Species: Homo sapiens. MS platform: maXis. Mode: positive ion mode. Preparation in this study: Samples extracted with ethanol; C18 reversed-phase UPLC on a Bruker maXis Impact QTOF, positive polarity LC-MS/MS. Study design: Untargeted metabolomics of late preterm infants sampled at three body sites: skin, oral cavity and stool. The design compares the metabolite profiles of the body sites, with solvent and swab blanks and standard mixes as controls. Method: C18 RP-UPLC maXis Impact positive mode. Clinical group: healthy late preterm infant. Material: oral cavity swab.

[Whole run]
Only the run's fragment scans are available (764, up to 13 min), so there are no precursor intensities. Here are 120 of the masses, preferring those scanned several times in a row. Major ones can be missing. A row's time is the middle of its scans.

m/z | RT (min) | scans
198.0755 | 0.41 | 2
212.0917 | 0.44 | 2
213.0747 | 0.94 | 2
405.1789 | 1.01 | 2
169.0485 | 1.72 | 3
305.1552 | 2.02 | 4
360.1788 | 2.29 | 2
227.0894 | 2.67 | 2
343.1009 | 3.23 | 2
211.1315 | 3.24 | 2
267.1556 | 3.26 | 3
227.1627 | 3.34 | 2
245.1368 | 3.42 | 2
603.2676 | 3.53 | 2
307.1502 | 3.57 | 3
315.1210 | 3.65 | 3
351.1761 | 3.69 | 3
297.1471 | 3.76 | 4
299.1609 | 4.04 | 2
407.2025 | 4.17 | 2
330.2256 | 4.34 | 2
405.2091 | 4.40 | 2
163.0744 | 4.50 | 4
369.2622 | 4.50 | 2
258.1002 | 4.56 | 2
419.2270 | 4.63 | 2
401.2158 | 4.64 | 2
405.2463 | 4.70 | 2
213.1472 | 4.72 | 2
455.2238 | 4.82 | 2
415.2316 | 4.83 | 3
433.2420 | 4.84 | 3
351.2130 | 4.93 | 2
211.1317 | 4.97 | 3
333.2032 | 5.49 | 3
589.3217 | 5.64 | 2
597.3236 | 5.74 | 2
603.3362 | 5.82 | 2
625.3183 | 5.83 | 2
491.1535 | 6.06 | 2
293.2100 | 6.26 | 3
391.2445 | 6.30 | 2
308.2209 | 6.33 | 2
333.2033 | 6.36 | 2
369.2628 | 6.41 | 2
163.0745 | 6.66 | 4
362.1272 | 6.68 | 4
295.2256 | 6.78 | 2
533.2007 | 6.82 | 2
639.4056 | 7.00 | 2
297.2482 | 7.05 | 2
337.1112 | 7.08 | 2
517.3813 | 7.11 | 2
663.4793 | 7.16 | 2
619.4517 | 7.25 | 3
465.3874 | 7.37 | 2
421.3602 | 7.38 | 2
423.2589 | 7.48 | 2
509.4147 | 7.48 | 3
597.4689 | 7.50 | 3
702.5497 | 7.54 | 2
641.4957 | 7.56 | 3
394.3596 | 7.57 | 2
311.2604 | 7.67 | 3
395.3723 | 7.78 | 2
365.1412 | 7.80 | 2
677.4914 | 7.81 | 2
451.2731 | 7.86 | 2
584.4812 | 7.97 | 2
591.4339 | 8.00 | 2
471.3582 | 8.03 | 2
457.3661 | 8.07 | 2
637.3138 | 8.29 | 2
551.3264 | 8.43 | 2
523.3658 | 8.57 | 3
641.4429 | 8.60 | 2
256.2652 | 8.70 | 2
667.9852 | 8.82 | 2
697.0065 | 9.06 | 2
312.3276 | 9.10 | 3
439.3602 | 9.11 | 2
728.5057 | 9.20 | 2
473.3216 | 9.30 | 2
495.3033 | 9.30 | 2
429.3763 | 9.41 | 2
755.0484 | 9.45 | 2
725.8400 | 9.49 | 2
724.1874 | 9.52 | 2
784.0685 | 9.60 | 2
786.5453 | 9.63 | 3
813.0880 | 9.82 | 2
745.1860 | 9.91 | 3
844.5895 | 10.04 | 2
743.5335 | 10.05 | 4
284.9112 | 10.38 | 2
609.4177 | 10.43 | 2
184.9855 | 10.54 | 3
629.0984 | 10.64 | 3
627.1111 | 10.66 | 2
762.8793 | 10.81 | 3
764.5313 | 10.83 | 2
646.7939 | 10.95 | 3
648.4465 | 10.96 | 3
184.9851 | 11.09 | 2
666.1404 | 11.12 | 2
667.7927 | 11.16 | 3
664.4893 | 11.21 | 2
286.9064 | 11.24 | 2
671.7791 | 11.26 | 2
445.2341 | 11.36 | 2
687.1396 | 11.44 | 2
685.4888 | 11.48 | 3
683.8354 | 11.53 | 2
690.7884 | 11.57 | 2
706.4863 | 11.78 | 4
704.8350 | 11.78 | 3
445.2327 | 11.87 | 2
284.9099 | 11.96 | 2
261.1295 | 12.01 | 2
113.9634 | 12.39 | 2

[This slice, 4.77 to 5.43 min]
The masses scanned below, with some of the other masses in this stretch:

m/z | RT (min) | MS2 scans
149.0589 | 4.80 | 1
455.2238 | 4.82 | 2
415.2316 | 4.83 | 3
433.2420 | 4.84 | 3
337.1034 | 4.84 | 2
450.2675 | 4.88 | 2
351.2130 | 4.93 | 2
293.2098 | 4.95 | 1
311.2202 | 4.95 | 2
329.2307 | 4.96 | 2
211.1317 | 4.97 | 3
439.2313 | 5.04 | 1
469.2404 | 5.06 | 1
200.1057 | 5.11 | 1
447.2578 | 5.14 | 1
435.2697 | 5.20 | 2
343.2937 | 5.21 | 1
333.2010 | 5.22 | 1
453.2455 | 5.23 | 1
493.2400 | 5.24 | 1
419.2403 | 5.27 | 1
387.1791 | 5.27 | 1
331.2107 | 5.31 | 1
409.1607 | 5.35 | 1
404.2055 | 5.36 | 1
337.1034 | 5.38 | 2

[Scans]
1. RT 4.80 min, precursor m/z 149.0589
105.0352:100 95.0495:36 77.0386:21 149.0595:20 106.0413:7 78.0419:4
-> Ion formula C9H9O2+; adduct and structure open. Much of the strong signal is not assigned to this ion.

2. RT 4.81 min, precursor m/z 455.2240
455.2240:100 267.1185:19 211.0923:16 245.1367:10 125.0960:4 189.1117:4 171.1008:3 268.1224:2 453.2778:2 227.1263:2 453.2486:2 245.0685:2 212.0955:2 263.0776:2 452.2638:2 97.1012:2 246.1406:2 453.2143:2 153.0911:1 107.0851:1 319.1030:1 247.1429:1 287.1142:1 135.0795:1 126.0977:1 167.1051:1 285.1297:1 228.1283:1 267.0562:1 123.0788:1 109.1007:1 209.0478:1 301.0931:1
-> Ion formula probably C21H36NaO9+.
Annotated peaks: 97.1012: C7H13+ | 107.0851: C8H11+ | 125.0960: C8H13O+ | 135.0795: C9H11O+ | 153.0911: C9H13O2+ | 171.1008: C9H15O3+ | 189.1117: C9H17O4+ | 211.0923: C9H16NaO4+ | 263.0776: C10H15O8+ | 287.1142: C13H19O7+ | 319.1030: C13H19O9+ | 455.2240: precursor

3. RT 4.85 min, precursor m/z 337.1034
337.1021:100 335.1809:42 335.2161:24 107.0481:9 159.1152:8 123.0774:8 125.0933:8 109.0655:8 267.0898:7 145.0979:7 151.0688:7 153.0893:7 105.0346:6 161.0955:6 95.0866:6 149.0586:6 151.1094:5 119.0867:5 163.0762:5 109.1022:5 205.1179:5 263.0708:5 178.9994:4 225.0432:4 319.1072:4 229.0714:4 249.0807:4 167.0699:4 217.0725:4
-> Ion formula probably C18H18NaO5+. A better scan would help confirm this.

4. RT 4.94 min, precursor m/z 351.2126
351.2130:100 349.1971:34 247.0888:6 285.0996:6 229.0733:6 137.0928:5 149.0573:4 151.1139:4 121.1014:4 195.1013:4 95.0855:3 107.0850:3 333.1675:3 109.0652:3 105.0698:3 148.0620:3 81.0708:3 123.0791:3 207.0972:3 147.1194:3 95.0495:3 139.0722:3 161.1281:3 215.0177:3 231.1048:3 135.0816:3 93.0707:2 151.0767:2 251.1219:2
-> Ion formula C20H31O5+; adduct and structure open. A better scan would help confirm this.

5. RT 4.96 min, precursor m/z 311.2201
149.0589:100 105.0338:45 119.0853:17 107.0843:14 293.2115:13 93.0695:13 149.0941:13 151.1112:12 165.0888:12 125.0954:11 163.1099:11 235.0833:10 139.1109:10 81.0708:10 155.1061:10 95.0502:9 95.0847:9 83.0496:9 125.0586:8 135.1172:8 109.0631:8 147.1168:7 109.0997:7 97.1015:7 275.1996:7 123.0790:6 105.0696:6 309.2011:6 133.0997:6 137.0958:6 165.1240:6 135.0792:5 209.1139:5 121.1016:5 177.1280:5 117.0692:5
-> Ion formula probably C18H31O4+. A better scan would help confirm this.
Annotated peaks: 81.0708: C6H9+ | 83.0496: C5H7O+ | 93.0695: C7H9+ | 95.0502: C6H7O+ | 95.0847: C7H11+ | 97.1015: C7H13+ | 105.0338: C7H5O+ | 105.0696: C8H9+ | 107.0843: C8H11+ | 109.0631: C7H9O+ | 109.0997: C8H13+ | 117.0692: C9H9+ | 119.0853: C9H11+ | 121.1016: C9H13+ | 123.0790: C8H11O+ | 125.0586: C7H9O2+ | 125.0954: C8H13O+ | 133.0997: C10H13+ | 135.0792: C9H11O+ | 135.1172: C10H15+ | 137.0958: C9H13O+ | 139.1109: C9H15O+ | 147.1168: C11H15+ | 149.0589: C9H9O2+ | 149.0941: C10H13O+ | 151.1112: C10H15O+ | 155.1061: C9H15O2+ | 163.1099: C11H15O+ | 165.0888: C10H13O2+ | 177.1280: C12H17O+ | 209.1139: C12H17O3+ | 275.1996: C18H27O2+ (loss of 2 H2O) | 293.2115: C18H29O3+ (loss of H2O)

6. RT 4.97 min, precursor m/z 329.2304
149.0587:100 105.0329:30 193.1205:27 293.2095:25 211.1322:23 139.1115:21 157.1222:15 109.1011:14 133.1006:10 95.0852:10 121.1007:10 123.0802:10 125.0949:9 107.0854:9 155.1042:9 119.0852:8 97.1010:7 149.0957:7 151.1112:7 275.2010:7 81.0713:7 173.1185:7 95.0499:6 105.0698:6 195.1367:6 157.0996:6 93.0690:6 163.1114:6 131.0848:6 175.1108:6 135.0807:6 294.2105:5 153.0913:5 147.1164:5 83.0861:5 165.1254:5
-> Tentatively the lipid FA 18:2;O3 (C18H32O5, [M+H]+).
Annotated peaks: 81.0713: C6H9+ | 83.0861: C6H11+ | 93.0690: C7H9+ | 95.0499: C6H7O+ | 95.0852: C7H11+ | 97.1010: C7H13+ | 105.0329: C7H5O+ | 105.0698: C8H9+ | 107.0854: C8H11+ | 109.1011: C8H13+ | 119.0852: C9H11+ | 121.1007: C9H13+ | 123.0802: C8H11O+ | 125.0949: C8H13O+ | 131.0848: C10H11+ | 133.1006: C10H13+ | 135.0807: C9H11O+ | 139.1115: C9H15O+ | 147.1164: C11H15+ | 149.0587: C9H9O2+ | 149.0957: C10H13O+ | 151.1112: C10H15O+ | 153.0913: C9H13O2+ | 155.1042: C9H15O2+ | 157.0996: C12H13+ | 157.1222: C9H17O2+ | 163.1114: C11H15O+ | 165.1254: C11H17O+ | 175.1108: C12H15O+ | 195.1367: C12H19O2+ | 211.1322: C12H19O3+ | 275.2010: C18H27O2+ (loss of 3 H2O) | 293.2095: C18H29O3+ (loss of 2 H2O)

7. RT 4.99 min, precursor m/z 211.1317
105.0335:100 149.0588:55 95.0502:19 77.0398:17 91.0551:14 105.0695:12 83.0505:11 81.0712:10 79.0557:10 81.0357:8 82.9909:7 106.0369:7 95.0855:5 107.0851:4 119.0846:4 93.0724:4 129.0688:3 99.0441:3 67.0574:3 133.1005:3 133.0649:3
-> Likely formula C12H18O3 ([M+H]+, ion C12H19O3+).
Annotated peaks: 77.0398: C6H5+ | 79.0557: C6H7+ | 81.0712: C6H9+ | 83.0505: C5H7O+ | 91.0551: C7H7+ | 95.0502: C6H7O+ | 95.0855: C7H11+ | 105.0335: C7H5O+ | 105.0695: C8H9+ | 149.0588: C9H9O2+

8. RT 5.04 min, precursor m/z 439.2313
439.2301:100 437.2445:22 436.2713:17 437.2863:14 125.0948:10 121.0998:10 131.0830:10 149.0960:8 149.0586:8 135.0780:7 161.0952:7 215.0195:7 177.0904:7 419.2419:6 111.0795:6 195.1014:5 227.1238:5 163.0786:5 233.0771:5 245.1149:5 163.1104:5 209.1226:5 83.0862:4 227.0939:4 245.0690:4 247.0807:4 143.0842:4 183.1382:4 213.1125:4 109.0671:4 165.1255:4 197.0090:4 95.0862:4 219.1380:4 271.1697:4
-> Small ions: 95.0862 C7H11+, 83.0862 C6H11+.

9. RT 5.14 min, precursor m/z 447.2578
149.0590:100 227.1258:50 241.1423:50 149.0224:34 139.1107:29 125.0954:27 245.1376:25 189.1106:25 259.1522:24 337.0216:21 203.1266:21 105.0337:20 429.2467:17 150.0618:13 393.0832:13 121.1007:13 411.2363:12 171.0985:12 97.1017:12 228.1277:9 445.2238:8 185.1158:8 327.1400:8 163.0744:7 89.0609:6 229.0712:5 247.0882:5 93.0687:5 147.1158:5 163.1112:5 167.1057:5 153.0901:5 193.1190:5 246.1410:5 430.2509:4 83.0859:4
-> Ion formula probably C22H39O9+.
Annotated peaks: 83.0859: C6H11+ | 89.0609: C4H9O2+ | 93.0687: C7H9+ | 97.1017: C7H13+ | 105.0337: C7H5O+ | 121.1007: C9H13+ | 125.0954: C8H13O+ | 139.1107: C9H15O+ | 147.1158: C11H15+ | 149.0224: C8H5O3+ | 149.0590: C9H9O2+ | 153.0901: C9H13O2+ | 163.0744: C10H11O2+ | 163.1112: C11H15O+ | 167.1057: C10H15O2+ | 185.1158: C10H17O3+ | 189.1106: C9H17O4+ | 203.1266: C10H19O4+ | 227.1258: C12H19O4+ | 229.0712: C10H13O6+ | 241.1423: C13H21O4+ | 245.1376: C12H21O5+ | 259.1522: C13H23O5+ | 411.2363: C22H35O7+ (loss of 2 H2O) | 429.2467: C22H37O8+ (loss of H2O)

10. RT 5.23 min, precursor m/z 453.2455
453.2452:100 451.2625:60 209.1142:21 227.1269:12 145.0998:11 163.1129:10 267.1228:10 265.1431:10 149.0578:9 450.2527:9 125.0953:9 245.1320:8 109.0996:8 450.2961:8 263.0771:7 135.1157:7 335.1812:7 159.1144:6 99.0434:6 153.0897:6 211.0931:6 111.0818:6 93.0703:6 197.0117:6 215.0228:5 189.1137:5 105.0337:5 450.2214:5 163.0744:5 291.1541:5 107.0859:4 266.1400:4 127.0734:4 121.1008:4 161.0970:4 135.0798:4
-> Small ions: 111.0818 C7H11O+, 107.0859 C8H11+, 93.0703 C7H9+.

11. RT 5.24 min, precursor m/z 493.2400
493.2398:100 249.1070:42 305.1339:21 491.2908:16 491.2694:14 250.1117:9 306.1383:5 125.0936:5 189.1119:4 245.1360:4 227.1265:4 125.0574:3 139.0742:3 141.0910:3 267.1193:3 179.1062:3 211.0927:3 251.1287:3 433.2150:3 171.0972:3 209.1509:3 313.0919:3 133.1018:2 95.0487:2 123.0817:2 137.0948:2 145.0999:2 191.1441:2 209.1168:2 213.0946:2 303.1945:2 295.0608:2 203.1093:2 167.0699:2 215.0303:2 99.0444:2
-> Likely formula C24H38O9 ([M+Na]+, ion C24H38NaO9+). A better scan would help confirm this.
Annotated peaks: 95.0487: C6H7O+ | 99.0444: C5H7O2+ | 133.1018: C10H13+ | 139.0742: C8H11O2+ | 141.0910: C8H13O2+ | 167.0699: C9H11O3+ | 171.0972: C7H16NaO3+ | 179.1062: C11H15O2+ | 189.1119: C9H17O4+ | 191.1441: C13H19O+ | 209.1168: C12H17O3+ | 211.0927: C9H16NaO4+ | 213.0946: C7H17O7+ | 249.1070: C12H18NaO4+ | 251.1287: C14H19O4+ | 313.0919: C14H17O8+ | 433.2150: C22H34NaO7+ (loss of C2H4O2) | 493.2398: precursor

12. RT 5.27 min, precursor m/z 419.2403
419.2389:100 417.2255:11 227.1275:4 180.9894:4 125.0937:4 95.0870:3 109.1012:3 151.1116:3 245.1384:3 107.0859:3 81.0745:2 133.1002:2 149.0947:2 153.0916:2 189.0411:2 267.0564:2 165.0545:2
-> Ion formula probably C22H36NaO6+.
Annotated peaks: 107.0859: C8H11+ | 109.1012: C8H13+ | 133.1002: C10H13+ | 151.1116: C10H15O+ | 153.0916: C9H13O2+ | 165.0545: C9H9O3+ | 227.1275: C12H19O4+ | 245.1384: C12H21O5+ | 419.2389: precursor

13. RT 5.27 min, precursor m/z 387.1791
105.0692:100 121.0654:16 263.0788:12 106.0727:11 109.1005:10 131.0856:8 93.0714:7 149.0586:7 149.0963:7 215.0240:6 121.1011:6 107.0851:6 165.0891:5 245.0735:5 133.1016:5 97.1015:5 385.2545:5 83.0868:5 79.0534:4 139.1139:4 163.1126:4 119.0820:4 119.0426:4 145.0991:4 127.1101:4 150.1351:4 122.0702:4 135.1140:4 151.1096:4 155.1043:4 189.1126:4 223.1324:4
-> [M+H]+ of C22H26O6; best candidate, uncertain: Cc1ccc(C2OC3COC(c4ccc(C)cc4)OC3C(C(O)CO)O2)cc1.
Annotated peaks: 79.0534: C6H7+ | 83.0868: C6H11+ | 97.1015: C7H13+ | 105.0692: C8H9+ | 107.0851: C8H11+ | 109.1005: C8H13+ | 121.0654: C8H9O+ | 121.1011: C9H13+ | 127.1101: C8H15O+ | 131.0856: C10H11+ | 133.1016: C10H13+ | 145.0991: C11H13+ | 149.0586: C9H9O2+ | 149.0963: C10H13O+ | 163.1126: C11H15O+ | 165.0891: C10H13O2+
Possible structures for C22H26O6 [M+H]+ (probability): Cc1ccc(C2OC3COC(c4ccc(C)cc4)OC3C(C(O)CO)O2)cc1, p=0.50 | other, p=0.50

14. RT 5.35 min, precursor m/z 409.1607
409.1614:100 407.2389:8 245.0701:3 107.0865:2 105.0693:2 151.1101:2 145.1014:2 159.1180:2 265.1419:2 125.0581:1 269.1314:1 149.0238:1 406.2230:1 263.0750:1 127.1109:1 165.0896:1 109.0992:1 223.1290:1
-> Elutes with scan 13, and together they fit one molecule, C22H26O6, as [M+H]+ there and [M+Na]+ here. That would make the ion C22H26NaO6+.
Annotated peaks: 105.0693: C8H9+ | 107.0865: C8H11+ | 127.1109: C8H15O+ | 145.1014: C11H13+ | 149.0238: C8H5O3+ | 223.1290: C11H20NaO3+ | 409.1614: precursor
Possible structures for C22H26O6 [M+Na]+ (probability): Cc1cccc(C2OC3COC(c4cccc(C)c4)OC3C(C(O)CO)O2)c1, p=0.12 | other, p=0.88

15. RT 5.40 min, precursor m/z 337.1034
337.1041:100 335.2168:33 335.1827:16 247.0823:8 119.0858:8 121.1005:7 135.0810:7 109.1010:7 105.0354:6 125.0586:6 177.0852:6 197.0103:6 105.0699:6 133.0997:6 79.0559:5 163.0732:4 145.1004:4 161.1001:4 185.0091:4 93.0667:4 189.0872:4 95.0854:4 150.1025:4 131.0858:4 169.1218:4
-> Ion formula C18H18NaO5+; adduct and structure open. A better scan would help confirm this.

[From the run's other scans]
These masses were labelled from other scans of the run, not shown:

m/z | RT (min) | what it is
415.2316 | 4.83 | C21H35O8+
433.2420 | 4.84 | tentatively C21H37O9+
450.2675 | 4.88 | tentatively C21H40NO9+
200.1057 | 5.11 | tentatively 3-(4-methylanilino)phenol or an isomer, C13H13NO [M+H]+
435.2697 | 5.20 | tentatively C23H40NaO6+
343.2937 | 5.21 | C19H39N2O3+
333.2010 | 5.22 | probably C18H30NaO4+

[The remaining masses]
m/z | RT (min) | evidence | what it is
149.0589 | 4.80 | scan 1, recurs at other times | probably C9H9O2+ (the spectrum may be mixed) (perhaps background, or a peak's tail)
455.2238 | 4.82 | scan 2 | tentatively C21H36NaO9+
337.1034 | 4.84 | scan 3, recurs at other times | tentatively C18H18NaO5+ (perhaps background, or a peak's tail)
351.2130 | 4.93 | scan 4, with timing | probably C20H31O5+, though it may just be [M+Na]+ of the molecule that gives 329.2307 (tentatively FA 18:2;O3)
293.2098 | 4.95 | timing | probably [M+H-2H2O]+ of the molecule that gives 329.2307 (tentatively FA 18:2;O3)
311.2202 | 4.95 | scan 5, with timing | probably [M+H-H2O]+ of the molecule that gives 329.2307 (tentatively FA 18:2;O3)
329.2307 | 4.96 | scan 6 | tentatively FA 18:2;O3, C18H32O5 [M+H]+
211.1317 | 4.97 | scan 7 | probably C12H18O3 [M+H]+
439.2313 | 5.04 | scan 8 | unassigned
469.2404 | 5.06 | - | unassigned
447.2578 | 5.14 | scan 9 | tentatively C22H39O9+
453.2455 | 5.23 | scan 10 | unassigned
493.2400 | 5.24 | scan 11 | probably C24H38O9 [M+Na]+
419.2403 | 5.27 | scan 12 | tentatively C22H36NaO6+
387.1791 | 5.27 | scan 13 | tentatively Cc1ccc(C2OC3COC(c4ccc(C)cc4)OC3C(C(O)CO)O2)cc1, C22H26O6 [M+H]+
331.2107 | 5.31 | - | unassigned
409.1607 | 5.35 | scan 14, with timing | probably [M+Na]+ of the molecule that gives 387.1791 (C22H26O6)
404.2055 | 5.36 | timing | probably [M+NH4]+ of the molecule that gives 387.1791 (C22H26O6)
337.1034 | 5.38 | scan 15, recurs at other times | probably C18H18NaO5+ (perhaps background, or a peak's tail)

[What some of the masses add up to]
- At 4.96 min, 3 masses probably come from one molecule, tentatively FA 18:2;O3 (C18H32O5): 329.2307 [M+H]+, 311.2202 [M+H-H2O]+ and 293.2098 [M+H-2H2O]+.
- At 5.27 min, 3 masses probably come from one molecule, tentatively Cc1ccc(C2OC3COC(c4ccc(C)cc4)OC3C(C(O)CO)O2)cc1 (C22H26O6): 387.1791 [M+H]+, 409.1607 [M+Na]+ and 404.2055 [M+NH4]+.